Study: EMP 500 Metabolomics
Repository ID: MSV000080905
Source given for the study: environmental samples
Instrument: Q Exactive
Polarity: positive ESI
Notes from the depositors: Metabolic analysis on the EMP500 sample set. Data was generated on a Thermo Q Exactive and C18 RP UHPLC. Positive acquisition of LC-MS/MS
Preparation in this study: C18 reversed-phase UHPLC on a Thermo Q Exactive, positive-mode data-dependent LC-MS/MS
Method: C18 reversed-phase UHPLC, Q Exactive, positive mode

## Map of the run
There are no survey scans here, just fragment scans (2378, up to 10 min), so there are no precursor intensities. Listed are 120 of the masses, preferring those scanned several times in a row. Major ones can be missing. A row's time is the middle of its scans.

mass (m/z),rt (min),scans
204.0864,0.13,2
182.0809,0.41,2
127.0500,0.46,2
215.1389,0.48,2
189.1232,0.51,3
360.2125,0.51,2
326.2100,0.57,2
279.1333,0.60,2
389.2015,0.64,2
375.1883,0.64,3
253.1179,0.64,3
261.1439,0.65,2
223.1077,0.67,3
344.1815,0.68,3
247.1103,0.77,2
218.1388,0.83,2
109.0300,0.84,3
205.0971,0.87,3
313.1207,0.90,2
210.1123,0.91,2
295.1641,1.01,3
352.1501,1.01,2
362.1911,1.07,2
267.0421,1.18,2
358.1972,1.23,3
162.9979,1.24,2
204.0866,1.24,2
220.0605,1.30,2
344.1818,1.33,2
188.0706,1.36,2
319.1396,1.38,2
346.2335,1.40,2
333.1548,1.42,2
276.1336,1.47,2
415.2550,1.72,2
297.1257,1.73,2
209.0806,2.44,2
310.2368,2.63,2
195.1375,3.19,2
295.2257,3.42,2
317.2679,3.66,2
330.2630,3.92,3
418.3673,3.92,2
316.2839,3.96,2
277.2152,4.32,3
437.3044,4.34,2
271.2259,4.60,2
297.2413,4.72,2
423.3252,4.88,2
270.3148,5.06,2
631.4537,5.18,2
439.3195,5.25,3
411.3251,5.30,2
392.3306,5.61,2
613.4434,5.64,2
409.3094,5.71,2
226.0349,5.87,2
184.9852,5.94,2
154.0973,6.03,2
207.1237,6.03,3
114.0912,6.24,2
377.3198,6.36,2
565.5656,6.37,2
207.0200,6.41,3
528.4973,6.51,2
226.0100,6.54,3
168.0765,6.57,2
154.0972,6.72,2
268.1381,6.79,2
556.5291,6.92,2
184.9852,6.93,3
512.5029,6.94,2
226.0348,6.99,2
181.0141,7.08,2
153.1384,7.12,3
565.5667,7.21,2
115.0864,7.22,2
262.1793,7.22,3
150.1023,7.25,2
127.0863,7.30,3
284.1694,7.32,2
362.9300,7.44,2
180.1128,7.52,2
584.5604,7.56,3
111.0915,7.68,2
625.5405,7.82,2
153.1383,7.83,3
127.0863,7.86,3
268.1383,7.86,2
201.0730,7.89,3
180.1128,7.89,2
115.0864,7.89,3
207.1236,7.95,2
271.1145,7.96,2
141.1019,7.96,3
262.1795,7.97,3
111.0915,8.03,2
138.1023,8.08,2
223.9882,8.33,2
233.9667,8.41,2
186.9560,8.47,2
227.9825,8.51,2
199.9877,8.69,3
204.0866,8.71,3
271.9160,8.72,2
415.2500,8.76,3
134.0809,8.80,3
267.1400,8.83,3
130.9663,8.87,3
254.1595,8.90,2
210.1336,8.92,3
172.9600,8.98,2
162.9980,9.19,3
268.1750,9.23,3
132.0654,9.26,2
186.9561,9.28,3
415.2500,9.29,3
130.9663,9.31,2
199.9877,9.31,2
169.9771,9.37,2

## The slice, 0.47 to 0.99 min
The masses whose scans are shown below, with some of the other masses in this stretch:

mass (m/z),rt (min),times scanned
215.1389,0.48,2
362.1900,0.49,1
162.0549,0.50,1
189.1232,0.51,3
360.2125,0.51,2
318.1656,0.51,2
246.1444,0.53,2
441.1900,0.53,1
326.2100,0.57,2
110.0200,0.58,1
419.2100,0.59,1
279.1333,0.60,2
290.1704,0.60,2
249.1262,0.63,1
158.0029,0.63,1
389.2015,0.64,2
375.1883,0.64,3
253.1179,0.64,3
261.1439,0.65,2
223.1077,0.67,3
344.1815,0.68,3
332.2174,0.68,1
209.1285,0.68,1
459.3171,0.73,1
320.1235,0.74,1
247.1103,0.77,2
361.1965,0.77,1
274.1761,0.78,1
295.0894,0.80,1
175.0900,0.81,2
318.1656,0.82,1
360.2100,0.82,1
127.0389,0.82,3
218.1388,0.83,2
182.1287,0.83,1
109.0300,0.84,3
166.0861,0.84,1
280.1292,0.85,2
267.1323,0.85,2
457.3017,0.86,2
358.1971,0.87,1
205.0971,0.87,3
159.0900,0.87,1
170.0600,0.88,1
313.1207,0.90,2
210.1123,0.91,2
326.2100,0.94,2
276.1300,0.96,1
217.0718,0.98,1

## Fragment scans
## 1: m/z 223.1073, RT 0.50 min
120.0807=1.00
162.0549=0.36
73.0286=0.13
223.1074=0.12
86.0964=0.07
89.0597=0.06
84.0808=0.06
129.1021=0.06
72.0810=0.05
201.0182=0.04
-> C11H15N2O3+; most likely C11H14N2O3 as [M+H]+. No structure assigned.
Fragment ions: m/z 223.1074 C11H15N2O3+ precursor; m/z 162.0549 C9H8NO2+ loss of C2H7NO; m/z 120.0807 C8H10N+; m/z 86.0964 C5H12N+; m/z 84.0808 C5H10N+; m/z 73.0286 C3H5O2+; m/z 72.0810 C4H10N+

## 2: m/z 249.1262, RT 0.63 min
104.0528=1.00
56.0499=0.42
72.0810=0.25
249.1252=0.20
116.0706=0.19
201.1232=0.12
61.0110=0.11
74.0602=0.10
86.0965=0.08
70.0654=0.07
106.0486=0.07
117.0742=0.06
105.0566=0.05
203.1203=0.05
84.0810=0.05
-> C10H20N2O3S, seen as [M+H]+. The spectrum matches met-val, CSCCC(N)C(=O)NC(C(=O)O)C(C)C (MSI level 2).
Fragment ions: m/z 249.1252 C10H21N2O3S+ precursor; m/z 203.1203 C9H19N2OS+ loss of CH2O2; m/z 201.1232 C9H17N2O3+ loss of CH4S; m/z 116.0706 C5H10NO2+; m/z 104.0528 C4H10NS+; m/z 86.0965 C5H12N+; m/z 84.0810 C5H10N+; m/z 74.0602 C3H8NO+; m/z 72.0810 C4H10N+ valine immonium; m/z 70.0654 C4H8N+; m/z 61.0110 C2H5S+; m/z 56.0499 C3H6N+

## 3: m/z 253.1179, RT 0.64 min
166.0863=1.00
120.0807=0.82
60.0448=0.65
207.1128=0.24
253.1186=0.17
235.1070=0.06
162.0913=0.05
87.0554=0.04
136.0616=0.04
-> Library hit: Ser-phe; C12H16N2O4; [M+H]+; NC(CO)C(=O)NC(Cc1ccccc1)C(=O)O.
Fragment ions: m/z 253.1186 C12H17N2O4+ precursor; m/z 235.1070 C12H15N2O3+ loss of H2O; m/z 207.1128 C11H15N2O2+ loss of CH2O2; m/z 166.0863 C9H12NO2+ loss of C3H5NO2; m/z 162.0913 C10H12NO+ loss of C2H5NO3; m/z 120.0807 C8H10N+ phenylalanine immonium; m/z 87.0554 C3H7N2O+; m/z 60.0448 C2H6NO+

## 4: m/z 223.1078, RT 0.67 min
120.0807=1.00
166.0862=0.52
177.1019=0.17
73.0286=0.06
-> Putatively Glycyl-L-phenylalanine (C11H14N2O3, [M+H]+): NCC(=O)NC(Cc1ccccc1)C(=O)O.
Fragment ions: m/z 177.1019 C10H13N2O+ loss of CH2O2; m/z 166.0862 C9H12NO2+ loss of C2H3NO; m/z 120.0807 C8H10N+ phenylalanine immonium

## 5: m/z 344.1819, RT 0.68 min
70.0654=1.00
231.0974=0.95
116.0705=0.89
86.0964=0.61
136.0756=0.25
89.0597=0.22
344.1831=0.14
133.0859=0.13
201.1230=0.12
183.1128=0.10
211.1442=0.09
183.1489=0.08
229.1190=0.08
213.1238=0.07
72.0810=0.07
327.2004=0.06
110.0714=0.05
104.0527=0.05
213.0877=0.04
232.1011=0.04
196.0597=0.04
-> C15H26N3O6+; most likely C15H25N3O6 as [M+H]+. No structure assigned. Likely class: Polypeptides.
Ranked candidates for C15H25N3O6 [M+H]+: 49% Ile-Asp-Pro, CCC(C)C(N)C(=O)NC(CC(=O)O)C(=O)N1CCCC1C(=O)O; 11% Leu-Asp-Pro, CC(C)CC(N)C(=O)NC(CC(=O)O)C(=O)N1CCCC1C(=O)O; 40% none of these
Fragment ions: m/z 344.1831 C15H26N3O6+ precursor; m/z 231.0974 C9H15N2O5+; m/z 229.1190 C10H17N2O4+; m/z 213.1238 C10H17N2O3+; m/z 213.0877 C9H13N2O4+; m/z 211.1442 C11H19N2O2+; m/z 201.1230 C9H17N2O3+; m/z 196.0597 C9H10NO4+; m/z 183.1489 C10H19N2O+; m/z 183.1128 C9H15N2O2+; m/z 136.0756 C8H10NO+; m/z 133.0859 C6H13O3+; m/z 116.0705 C5H10NO2+; m/z 110.0714 C5H8N3+; m/z 89.0597 C4H9O2+; m/z 86.0964 C5H12N+; m/z 72.0810 C4H10N+; m/z 70.0654 C4H8N+

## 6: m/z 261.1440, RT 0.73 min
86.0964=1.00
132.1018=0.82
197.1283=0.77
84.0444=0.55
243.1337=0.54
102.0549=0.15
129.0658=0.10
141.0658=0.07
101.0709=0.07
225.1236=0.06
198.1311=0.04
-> C11H21N2O5+; most likely C11H20N2O5 as [M+H]+. No structure assigned.
Ranked candidates for C11H20N2O5 [M+H]+: 43% glutamylisoleucine, CCC(C)C(NC(=O)C(N)CCC(=O)O)C(=O)O; 3% Glu-Leu, CC(C)CC(NC(=O)C(N)CCC(=O)O)C(=O)O; 3% gamma-Glu-Ile, CCC(C)C(NC(=O)CCC(N)C(=O)O)C(=O)O; 51% none of these
Fragment ions: m/z 243.1337 C11H19N2O4+ loss of H2O; m/z 225.1236 C11H17N2O3+ loss of 2 H2O; m/z 197.1283 C10H17N2O2+ loss of CH2O2 + H2O; m/z 141.0658 C6H9N2O2+; m/z 132.1018 C6H14NO2+; m/z 129.0658 C5H9N2O2+; m/z 102.0549 C4H8NO2+; m/z 101.0709 C4H9N2O+; m/z 86.0964 C5H12N+; m/z 84.0444 C4H6NO+

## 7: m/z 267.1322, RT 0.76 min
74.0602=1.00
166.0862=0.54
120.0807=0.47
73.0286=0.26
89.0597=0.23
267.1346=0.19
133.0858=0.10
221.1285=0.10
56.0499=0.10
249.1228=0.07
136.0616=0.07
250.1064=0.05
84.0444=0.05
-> [M+H]+, C13H18N2O4, CC(O)C(N)C(=O)NC(Cc1ccccc1)C(=O)O, H-Thr-Phe-OH [level 2] Isomers are not excluded.
Fragment ions: m/z 267.1346 C13H19N2O4+ precursor; m/z 249.1228 C13H17N2O3+ loss of H2O; m/z 221.1285 C12H17N2O2+ loss of CH2O2; m/z 166.0862 C9H12NO2+; m/z 133.0858 C6H13O3+; m/z 120.0807 C8H10N+ phenylalanine immonium; m/z 89.0597 C4H9O2+; m/z 84.0444 C4H6NO+; m/z 74.0602 C3H8NO+; m/z 73.0286 C3H5O2+; m/z 56.0499 C3H6N+

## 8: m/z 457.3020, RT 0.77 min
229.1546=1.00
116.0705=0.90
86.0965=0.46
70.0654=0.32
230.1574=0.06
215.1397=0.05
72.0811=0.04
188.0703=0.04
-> Ion formula C22H41N4O6+; adduct and structure open.
Fragment ions: m/z 229.1546 C11H21N2O3+; m/z 215.1397 C10H19N2O3+; m/z 188.0703 C11H10NO2+; m/z 116.0705 C5H10NO2+; m/z 86.0965 C5H12N+; m/z 72.0811 C4H10N+; m/z 70.0654 C4H8N+

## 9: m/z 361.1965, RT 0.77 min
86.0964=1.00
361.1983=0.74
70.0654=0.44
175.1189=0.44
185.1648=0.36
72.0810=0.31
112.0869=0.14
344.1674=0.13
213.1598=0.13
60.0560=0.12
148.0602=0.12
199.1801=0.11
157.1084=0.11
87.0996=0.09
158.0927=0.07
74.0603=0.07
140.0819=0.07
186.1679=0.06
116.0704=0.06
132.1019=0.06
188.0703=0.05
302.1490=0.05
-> Tentative composition C17H25N6O3+.
Ranked candidates for C17H24N6O3 [M+H]+: 39% N=C(N)NCCCC(N)C(=O)NC(Cc1c[nH]c2ccccc12)C(=O)O; 3% tryptophylarginine, NC(N)=NCCCC(NC(=O)C(N)Cc1c[nH]c2ccccc12)C(=O)O; 58% none of these
Fragment ions: m/z 361.1983 C17H25N6O3+ precursor; m/z 302.1490 C16H20N3O3+ loss of CH5N3; m/z 213.1598 C11H21N2O2+; m/z 188.0703 C11H10NO2+; m/z 185.1648 C10H21N2O+; m/z 175.1189 C6H15N4O2+; m/z 158.0927 C6H12N3O2+; m/z 157.1084 C6H13N4O+; m/z 140.0819 C6H10N3O+; m/z 132.1019 C6H14NO2+; m/z 116.0704 C5H10NO2+; m/z 112.0869 C5H10N3+; m/z 86.0964 C5H12N+; m/z 74.0603 C3H8NO+; m/z 72.0810 C4H10N+; m/z 70.0654 C4H8N+

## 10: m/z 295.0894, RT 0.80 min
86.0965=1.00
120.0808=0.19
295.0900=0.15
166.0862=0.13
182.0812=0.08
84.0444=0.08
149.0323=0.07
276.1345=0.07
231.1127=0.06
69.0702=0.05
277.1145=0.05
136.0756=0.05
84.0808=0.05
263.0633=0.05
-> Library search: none. No confident formula. Small ions: 86.0965 C5H12N+, 84.0444 C4H6NO+, 69.0702 C5H9+.

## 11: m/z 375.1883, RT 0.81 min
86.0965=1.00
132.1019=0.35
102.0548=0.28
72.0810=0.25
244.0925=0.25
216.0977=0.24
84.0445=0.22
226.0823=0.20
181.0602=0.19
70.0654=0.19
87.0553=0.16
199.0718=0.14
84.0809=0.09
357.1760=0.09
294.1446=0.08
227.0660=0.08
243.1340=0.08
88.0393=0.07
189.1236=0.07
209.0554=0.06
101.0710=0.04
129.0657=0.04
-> C15H27N4O7+; most likely C15H26N4O7 as [M+H]+. No structure assigned.
Ranked candidates for C15H26N4O7 [M+H]+: 9% Asn-Glu-Ile, CCC(C)C(NC(=O)C(CCC(=O)O)NC(=O)C(N)CC(N)=O)C(=O)O; 6% Asn-Glu-Leu, CC(C)CC(NC(=O)C(CCC(=O)O)NC(=O)C(N)CC(N)=O)C(=O)O; 85% none of these
Fragment ions: m/z 357.1760 C15H25N4O6+ loss of H2O; m/z 294.1446 C14H20N3O4+; m/z 244.0925 C9H14N3O5+; m/z 243.1340 C11H19N2O4+; m/z 227.0660 C9H11N2O5+; m/z 226.0823 C9H12N3O4+; m/z 216.0977 C8H14N3O4+; m/z 199.0718 C8H11N2O4+; m/z 189.1236 C8H17N2O3+; m/z 181.0602 C8H9N2O3+; m/z 132.1019 C6H14NO2+; m/z 129.0657 C5H9N2O2+; m/z 102.0548 C4H8NO2+; m/z 101.0710 C4H9N2O+; m/z 88.0393 C3H6NO2+; m/z 87.0553 C3H7N2O+; m/z 86.0965 C5H12N+; m/z 84.0809 C5H10N+; m/z 84.0445 C4H6NO+; m/z 72.0810 C4H10N+; m/z 70.0654 C4H8N+

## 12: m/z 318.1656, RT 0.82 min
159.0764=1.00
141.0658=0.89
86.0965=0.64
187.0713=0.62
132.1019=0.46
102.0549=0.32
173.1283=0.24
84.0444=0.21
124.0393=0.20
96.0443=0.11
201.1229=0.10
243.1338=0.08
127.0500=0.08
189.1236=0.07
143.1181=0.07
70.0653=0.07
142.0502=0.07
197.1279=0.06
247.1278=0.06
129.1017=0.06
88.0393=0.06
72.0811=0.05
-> C13H24N3O6+; most likely C13H23N3O6 as [M+H]+. No structure assigned.
Fragment ions: m/z 247.1278 C10H19N2O5+ loss of C3H5NO; m/z 243.1338 C11H19N2O4+ loss of C2H5NO2; m/z 201.1229 C9H17N2O3+; m/z 197.1279 C10H17N2O2+; m/z 189.1236 C8H17N2O3+; m/z 187.0713 C7H11N2O4+; m/z 173.1283 C8H17N2O2+; m/z 159.0764 C6H11N2O3+; m/z 143.1181 C7H15N2O+; m/z 142.0502 C6H8NO3+; m/z 141.0658 C6H9N2O2+; m/z 132.1019 C6H14NO2+; m/z 129.1017 C6H13N2O+; m/z 127.0500 C5H7N2O2+; m/z 124.0393 C6H6NO2+; m/z 102.0549 C4H8NO2+; m/z 96.0443 C5H6NO+; m/z 88.0393 C3H6NO2+; m/z 86.0965 C5H12N+; m/z 84.0444 C4H6NO+; m/z 72.0811 C4H10N+; m/z 70.0653 C4H8N+

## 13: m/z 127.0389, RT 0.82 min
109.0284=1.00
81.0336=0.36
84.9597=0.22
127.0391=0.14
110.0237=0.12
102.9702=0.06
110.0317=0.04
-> Ion formula C6H7O3+; adduct and structure open.
Fragment ions: m/z 127.0391 C6H7O3+ precursor; m/z 109.0284 C6H5O2+ loss of H2O; m/z 81.0336 C5H5O+ loss of CH2O2

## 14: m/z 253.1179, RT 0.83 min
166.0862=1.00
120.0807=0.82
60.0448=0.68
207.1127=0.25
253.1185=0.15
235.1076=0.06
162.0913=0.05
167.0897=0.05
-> Level 2: Ser-phe | C12H16N2O4 | [M+H]+ | NC(CO)C(=O)NC(Cc1ccccc1)C(=O)O.
Fragment ions: m/z 253.1185 C12H17N2O4+ precursor; m/z 235.1076 C12H15N2O3+ loss of H2O; m/z 207.1127 C11H15N2O2+ loss of CH2O2; m/z 166.0862 C9H12NO2+ loss of C3H5NO2; m/z 162.0913 C10H12NO+ loss of C2H5NO3; m/z 120.0807 C8H10N+ phenylalanine immonium; m/z 60.0448 C2H6NO+

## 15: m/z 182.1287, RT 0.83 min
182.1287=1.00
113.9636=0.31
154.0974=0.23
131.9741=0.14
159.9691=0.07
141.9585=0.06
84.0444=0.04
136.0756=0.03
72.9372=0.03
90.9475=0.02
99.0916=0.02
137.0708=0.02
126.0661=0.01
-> Tentative composition C9H16N3O+.

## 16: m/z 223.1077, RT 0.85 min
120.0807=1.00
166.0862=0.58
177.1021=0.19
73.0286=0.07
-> C11H14N2O3, seen as [M+H]+. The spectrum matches Glycyl-L-phenylalanine, NCC(=O)NC(Cc1ccccc1)C(=O)O (MSI level 2).
Fragment ions: m/z 177.1021 C10H13N2O+ loss of CH2O2; m/z 166.0862 C9H12NO2+ loss of C2H3NO; m/z 120.0807 C8H10N+ phenylalanine immonium

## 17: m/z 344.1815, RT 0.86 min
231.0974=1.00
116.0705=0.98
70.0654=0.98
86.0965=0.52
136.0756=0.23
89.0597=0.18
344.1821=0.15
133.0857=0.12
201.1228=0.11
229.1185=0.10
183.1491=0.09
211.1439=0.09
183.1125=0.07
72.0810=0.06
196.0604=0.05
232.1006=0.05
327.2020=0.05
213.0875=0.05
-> C15H26N3O6+; most likely C15H25N3O6 as [M+H]+. No structure assigned. Likely class: Polypeptides.
Ranked candidates for C15H25N3O6 [M+H]+: 49% Ile-Asp-Pro, CCC(C)C(N)C(=O)NC(CC(=O)O)C(=O)N1CCCC1C(=O)O; 11% Leu-Asp-Pro, CC(C)CC(N)C(=O)NC(CC(=O)O)C(=O)N1CCCC1C(=O)O; 40% none of these
Fragment ions: m/z 344.1821 C15H26N3O6+ precursor; m/z 231.0974 C9H15N2O5+; m/z 229.1185 C10H17N2O4+; m/z 213.0875 C9H13N2O4+; m/z 211.1439 C11H19N2O2+; m/z 201.1228 C9H17N2O3+; m/z 196.0604 C9H10NO4+; m/z 183.1491 C10H19N2O+; m/z 183.1125 C9H15N2O2+; m/z 136.0756 C8H10NO+; m/z 133.0857 C6H13O3+; m/z 116.0705 C5H10NO2+; m/z 89.0597 C4H9O2+; m/z 86.0965 C5H12N+; m/z 72.0810 C4H10N+; m/z 70.0654 C4H8N+

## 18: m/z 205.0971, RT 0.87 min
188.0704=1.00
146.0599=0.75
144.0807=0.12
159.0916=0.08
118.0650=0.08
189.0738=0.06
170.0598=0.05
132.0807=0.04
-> [M+H]+ of Tryptophan (C11H12N2O2); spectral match. NC(Cc1c[nH]c2ccccc12)C(=O)O Alternative with the same formula: O=C(O)CNCc1c[nH]c2ccccc12.
Fragment ions: m/z 188.0704 C11H10NO2+ loss of NH3; m/z 170.0598 C11H8NO+ loss of H2O + NH3; m/z 159.0916 C10H11N2+ loss of CH2O2; m/z 146.0599 C9H8NO+ loss of C2H5NO; m/z 144.0807 C10H10N+ loss of CH3NO2; m/z 132.0807 C9H10N+ loss of C2H3NO2; m/z 118.0650 C8H8N+ loss of C3H5NO2

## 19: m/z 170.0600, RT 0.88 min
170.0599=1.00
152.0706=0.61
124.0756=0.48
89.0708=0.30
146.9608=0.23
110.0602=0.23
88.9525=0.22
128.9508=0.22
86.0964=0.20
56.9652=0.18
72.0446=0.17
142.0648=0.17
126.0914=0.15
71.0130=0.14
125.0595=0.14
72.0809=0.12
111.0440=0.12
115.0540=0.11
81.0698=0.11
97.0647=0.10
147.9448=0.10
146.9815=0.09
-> Ion formula C11H8NO+; adduct and structure open. This scan alone may not settle the call. Much of the strong signal is not assigned to this ion.

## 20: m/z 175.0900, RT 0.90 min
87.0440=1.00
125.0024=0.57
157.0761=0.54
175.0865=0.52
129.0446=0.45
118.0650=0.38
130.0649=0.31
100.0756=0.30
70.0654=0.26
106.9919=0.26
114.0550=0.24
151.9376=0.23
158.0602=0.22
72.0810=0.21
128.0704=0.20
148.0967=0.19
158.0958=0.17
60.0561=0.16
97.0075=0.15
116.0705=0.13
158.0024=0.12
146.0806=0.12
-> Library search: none. No confident formula. Small ions: 72.0810 C4H10N+, 70.0654 C4H8N+.

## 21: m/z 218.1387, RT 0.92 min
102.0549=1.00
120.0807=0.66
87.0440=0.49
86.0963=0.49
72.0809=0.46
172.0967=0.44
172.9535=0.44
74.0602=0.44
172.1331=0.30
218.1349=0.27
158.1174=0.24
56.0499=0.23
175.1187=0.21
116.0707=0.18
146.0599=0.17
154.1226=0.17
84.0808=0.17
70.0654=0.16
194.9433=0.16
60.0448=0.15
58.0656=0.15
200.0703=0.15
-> Ion formula C10H20NO4+; adduct and structure open.
Fragment ions: m/z 172.1331 C9H18NO2+ loss of CH2O2; m/z 172.0967 C8H14NO3+ loss of C2H6O; m/z 158.1174 C8H16NO2+ loss of C2H4O2; m/z 154.1226 C9H16NO+ loss of CH2O2 + H2O; m/z 120.0807 C8H10N+; m/z 116.0707 C5H10NO2+; m/z 102.0549 C4H8NO2+; m/z 87.0440 C4H7O2+; m/z 86.0963 C5H12N+; m/z 84.0808 C5H10N+; m/z 74.0602 C3H8NO+; m/z 72.0809 C4H10N+; m/z 70.0654 C4H8N+; m/z 60.0448 C2H6NO+; m/z 58.0656 C3H8N+; m/z 56.0499 C3H6N+

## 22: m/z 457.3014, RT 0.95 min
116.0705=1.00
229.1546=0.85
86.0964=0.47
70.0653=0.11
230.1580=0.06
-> Ion formula C22H41N4O6+; adduct and structure open.
Fragment ions: m/z 229.1546 C11H21N2O3+; m/z 116.0705 C5H10NO2+; m/z 86.0964 C5H12N+; m/z 70.0653 C4H8N+

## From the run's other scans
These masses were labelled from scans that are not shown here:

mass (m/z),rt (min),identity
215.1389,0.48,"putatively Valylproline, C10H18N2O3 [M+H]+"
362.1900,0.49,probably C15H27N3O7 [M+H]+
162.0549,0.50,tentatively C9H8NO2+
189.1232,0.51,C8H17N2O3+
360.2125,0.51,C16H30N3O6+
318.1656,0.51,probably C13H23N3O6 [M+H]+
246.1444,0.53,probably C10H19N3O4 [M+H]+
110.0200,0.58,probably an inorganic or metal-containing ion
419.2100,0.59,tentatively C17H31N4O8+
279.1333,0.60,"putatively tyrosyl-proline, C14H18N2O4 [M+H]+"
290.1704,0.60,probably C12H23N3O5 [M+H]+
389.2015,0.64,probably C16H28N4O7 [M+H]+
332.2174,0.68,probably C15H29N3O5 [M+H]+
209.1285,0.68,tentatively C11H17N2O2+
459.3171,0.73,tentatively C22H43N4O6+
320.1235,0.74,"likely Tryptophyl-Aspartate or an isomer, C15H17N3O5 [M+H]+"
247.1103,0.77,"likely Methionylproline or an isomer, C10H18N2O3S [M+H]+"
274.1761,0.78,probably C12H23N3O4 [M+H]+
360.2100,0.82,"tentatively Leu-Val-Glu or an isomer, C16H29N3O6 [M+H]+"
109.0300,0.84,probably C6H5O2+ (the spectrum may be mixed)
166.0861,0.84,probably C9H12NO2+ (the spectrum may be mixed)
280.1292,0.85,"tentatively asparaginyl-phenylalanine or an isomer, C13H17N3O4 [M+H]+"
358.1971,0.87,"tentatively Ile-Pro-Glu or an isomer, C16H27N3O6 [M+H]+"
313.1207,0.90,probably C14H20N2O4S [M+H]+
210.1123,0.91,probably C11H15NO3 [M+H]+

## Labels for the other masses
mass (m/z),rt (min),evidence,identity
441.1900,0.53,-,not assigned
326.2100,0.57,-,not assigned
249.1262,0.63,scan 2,"putatively met-val, C10H20N2O3S [M+H]+"
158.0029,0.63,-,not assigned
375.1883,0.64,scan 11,probably C15H26N4O7 [M+H]+
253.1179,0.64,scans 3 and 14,"putatively Ser-phe, C12H16N2O4 [M+H]+"
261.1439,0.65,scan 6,probably C11H20N2O5 [M+H]+
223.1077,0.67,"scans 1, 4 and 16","putatively Glycyl-L-phenylalanine, C11H14N2O3 [M+H]+"
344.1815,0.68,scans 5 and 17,probably C15H25N3O6 [M+H]+
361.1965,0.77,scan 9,tentatively C17H25N6O3+
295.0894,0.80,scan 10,not assigned
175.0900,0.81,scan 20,not assigned
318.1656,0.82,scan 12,probably C13H23N3O6 [M+H]+
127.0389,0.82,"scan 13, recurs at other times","C6H7O3+ (perhaps background, or a peak's tail)"
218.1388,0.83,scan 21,C10H20NO4+
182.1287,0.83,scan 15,tentatively C9H16N3O+
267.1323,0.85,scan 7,"putatively H-Thr-Phe-OH, C13H18N2O4 [M+H]+"
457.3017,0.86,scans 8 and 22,C22H41N4O6+
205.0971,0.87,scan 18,"putatively Tryptophan or an isomer, C11H12N2O2 [M+H]+"
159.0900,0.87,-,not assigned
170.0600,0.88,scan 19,probably C11H8NO+ (the spectrum may be mixed)
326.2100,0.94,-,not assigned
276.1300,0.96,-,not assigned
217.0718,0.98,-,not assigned